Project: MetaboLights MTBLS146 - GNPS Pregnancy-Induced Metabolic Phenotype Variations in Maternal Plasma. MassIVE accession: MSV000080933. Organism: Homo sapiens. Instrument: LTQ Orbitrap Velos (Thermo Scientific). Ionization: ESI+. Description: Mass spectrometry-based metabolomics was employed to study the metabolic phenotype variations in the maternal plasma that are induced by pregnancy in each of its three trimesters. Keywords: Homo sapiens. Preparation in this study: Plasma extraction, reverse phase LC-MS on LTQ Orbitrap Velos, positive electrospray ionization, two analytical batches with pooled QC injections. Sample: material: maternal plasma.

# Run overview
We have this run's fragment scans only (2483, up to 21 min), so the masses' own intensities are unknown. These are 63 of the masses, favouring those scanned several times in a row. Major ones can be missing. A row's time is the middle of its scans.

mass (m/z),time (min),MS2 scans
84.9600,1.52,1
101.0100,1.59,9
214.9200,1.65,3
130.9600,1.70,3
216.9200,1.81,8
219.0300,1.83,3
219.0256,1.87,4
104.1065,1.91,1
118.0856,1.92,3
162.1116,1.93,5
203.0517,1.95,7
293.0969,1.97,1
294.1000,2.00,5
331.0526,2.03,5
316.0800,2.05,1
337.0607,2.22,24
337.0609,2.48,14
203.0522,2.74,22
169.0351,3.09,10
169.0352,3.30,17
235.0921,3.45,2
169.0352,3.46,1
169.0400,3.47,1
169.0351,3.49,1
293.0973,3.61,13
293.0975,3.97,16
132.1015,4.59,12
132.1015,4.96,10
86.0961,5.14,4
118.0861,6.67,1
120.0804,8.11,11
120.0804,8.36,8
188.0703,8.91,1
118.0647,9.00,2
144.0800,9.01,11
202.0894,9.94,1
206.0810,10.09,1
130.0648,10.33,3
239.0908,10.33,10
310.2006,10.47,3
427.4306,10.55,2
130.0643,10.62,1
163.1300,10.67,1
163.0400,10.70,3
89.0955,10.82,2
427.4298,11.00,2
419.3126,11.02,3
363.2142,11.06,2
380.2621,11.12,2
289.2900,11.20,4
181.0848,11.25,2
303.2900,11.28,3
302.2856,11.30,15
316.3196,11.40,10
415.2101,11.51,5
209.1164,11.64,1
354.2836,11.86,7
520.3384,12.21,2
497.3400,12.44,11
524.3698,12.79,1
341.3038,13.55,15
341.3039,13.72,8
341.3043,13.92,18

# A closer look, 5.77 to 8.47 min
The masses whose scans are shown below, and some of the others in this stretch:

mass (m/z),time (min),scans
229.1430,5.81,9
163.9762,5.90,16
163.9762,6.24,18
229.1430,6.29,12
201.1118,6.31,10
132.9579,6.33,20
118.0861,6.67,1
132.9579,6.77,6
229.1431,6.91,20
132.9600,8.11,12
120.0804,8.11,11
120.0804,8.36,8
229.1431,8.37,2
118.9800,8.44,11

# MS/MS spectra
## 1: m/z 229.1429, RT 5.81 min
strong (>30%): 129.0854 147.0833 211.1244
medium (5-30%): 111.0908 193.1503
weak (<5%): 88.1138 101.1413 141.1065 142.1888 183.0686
Ion formula probably C12H21O4+. A better scan would help confirm this. Much of the strong signal is not assigned to this ion.

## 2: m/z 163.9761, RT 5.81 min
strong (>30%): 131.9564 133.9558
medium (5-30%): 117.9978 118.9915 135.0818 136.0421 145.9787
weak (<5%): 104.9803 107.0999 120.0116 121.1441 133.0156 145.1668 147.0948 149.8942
Reads as inorganic or metal-containing ion. A better scan would help confirm this.

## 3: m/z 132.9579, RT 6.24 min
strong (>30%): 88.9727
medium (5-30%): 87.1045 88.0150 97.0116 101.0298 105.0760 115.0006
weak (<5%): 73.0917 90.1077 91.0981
Reads as inorganic or metal-containing ion. A better scan would help confirm this.

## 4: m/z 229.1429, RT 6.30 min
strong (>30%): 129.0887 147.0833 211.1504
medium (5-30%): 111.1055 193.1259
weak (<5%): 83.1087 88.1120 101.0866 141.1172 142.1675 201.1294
Ion formula probably C12H21O4+. A better scan would help confirm this. Much of the strong signal is not assigned to this ion.

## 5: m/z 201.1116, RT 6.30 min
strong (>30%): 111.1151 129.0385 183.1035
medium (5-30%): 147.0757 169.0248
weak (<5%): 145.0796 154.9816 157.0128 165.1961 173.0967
Ion formula probably C10H17O4+. A better scan would help confirm this. Much of the strong signal is not assigned to this ion.

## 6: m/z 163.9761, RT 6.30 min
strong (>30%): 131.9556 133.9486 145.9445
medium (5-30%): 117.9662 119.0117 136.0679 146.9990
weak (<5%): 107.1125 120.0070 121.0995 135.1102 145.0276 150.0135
Reads as inorganic or metal-containing ion. A better scan would help confirm this.

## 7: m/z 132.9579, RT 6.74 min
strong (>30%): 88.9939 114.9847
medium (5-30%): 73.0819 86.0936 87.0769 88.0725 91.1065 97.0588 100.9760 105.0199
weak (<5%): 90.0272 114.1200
Reads as inorganic or metal-containing ion. A better scan would help confirm this.

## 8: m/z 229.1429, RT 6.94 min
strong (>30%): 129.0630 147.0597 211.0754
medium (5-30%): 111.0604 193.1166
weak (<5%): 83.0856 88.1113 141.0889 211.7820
Ion formula C12H21O4+; adduct and structure open. A better scan would help confirm this. Much of the strong signal is not assigned to this ion.

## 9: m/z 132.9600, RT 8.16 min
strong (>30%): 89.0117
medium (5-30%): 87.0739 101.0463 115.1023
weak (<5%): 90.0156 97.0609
Reads as inorganic or metal-containing ion. A better scan would help confirm this.

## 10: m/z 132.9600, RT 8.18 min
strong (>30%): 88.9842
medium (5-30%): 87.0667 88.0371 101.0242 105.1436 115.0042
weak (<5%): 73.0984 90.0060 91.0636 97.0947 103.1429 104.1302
Reads as inorganic or metal-containing ion.

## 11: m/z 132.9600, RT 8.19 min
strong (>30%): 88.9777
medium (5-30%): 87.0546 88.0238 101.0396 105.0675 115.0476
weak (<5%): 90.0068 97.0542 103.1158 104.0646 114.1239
Reads as inorganic or metal-containing ion. A better scan would help confirm this.

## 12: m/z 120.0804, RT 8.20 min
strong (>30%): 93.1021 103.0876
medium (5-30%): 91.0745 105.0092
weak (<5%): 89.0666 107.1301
Ion formula probably C8H10N+. A better scan would help confirm this. Much of the strong signal is not assigned to this ion.

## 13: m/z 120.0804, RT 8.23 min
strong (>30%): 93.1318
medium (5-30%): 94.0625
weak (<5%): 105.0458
Ion formula probably C8H10N+. A better scan would help confirm this. Much of the strong signal is not assigned to this ion.

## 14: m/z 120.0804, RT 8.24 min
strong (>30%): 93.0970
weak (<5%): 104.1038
Ion formula C8H10N+; adduct and structure open. A better scan would help confirm this. Much of the strong signal is not assigned to this ion.

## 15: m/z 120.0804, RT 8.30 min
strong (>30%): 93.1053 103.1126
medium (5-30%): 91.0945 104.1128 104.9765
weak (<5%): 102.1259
Ion formula probably C8H10N+. A better scan would help confirm this. Much of the strong signal is not assigned to this ion.

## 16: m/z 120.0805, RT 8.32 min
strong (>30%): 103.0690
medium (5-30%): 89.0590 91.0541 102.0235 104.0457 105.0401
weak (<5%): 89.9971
Ion formula probably C8H10N+. A better scan would help confirm this. Much of the strong signal is not assigned to this ion.

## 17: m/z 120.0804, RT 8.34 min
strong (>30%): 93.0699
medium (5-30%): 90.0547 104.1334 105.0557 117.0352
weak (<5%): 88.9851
Ion formula probably C8H10N+.

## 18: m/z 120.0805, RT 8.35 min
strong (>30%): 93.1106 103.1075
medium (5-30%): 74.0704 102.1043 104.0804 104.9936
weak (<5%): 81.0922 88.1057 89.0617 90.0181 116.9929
Ion formula probably C8H10N+. A better scan would help confirm this. Much of the strong signal is not assigned to this ion.

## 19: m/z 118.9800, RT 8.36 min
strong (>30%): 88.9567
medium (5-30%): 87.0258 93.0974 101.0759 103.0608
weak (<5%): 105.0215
Reads as inorganic or metal-containing ion. A better scan would help confirm this.

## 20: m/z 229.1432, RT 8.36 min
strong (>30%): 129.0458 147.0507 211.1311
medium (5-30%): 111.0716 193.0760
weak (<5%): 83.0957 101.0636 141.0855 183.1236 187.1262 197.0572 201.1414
Ion formula probably C12H21O4+. A better scan would help confirm this.

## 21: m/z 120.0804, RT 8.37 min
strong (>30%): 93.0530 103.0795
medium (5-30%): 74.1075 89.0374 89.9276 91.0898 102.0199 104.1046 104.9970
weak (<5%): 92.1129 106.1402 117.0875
Ion formula probably C8H10N+. A better scan would help confirm this. Much of the strong signal is not assigned to this ion.

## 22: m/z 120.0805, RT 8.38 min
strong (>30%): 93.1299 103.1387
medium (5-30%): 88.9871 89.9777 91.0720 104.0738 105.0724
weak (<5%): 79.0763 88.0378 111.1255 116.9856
Ion formula probably C8H10N+. A better scan would help confirm this. Much of the strong signal is not assigned to this ion.

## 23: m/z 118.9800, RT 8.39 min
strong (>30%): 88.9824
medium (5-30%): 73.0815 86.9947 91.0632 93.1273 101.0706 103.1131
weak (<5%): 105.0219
Reads as inorganic or metal-containing ion. A better scan would help confirm this.

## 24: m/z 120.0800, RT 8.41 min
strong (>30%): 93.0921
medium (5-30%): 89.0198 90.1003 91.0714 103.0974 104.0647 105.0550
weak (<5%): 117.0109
Ion formula probably C8H10N+. A better scan would help confirm this. Much of the strong signal is not assigned to this ion.

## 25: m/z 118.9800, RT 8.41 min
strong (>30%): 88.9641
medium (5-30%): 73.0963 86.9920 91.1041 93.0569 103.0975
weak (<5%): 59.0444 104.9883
Reads as inorganic or metal-containing ion. A better scan would help confirm this.

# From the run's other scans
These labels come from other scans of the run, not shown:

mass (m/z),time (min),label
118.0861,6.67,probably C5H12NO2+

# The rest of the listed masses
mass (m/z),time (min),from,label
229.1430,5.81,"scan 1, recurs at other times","tentatively C12H21O4+ (the spectrum may be mixed) (perhaps background, or a peak's tail)"
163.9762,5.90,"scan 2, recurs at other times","probably an inorganic or metal-containing ion (perhaps background, or a peak's tail)"
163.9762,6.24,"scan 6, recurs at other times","probably an inorganic or metal-containing ion (perhaps background, or a peak's tail)"
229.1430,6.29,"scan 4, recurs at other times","tentatively C12H21O4+ (the spectrum may be mixed) (perhaps background, or a peak's tail)"
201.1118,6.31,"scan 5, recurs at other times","tentatively C10H17O4+ (the spectrum may be mixed) (perhaps background, or a peak's tail)"
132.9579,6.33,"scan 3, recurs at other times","probably an inorganic or metal-containing ion (perhaps background, or a peak's tail)"
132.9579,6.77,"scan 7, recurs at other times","probably an inorganic or metal-containing ion (perhaps background, or a peak's tail)"
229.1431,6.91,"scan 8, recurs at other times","probably C12H21O4+ (the spectrum may be mixed) (perhaps background, or a peak's tail)"
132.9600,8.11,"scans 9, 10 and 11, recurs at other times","probably an inorganic or metal-containing ion (perhaps background, or a peak's tail)"
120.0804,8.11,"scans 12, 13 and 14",tentatively C8H10N+ (the spectrum may be mixed)
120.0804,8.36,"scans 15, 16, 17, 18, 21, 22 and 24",tentatively C8H10N+ (the spectrum may be mixed)
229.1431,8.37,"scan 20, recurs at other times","tentatively C12H21O4+ (perhaps background, or a peak's tail)"
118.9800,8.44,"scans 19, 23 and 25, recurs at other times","probably an inorganic or metal-containing ion (perhaps background, or a peak's tail)"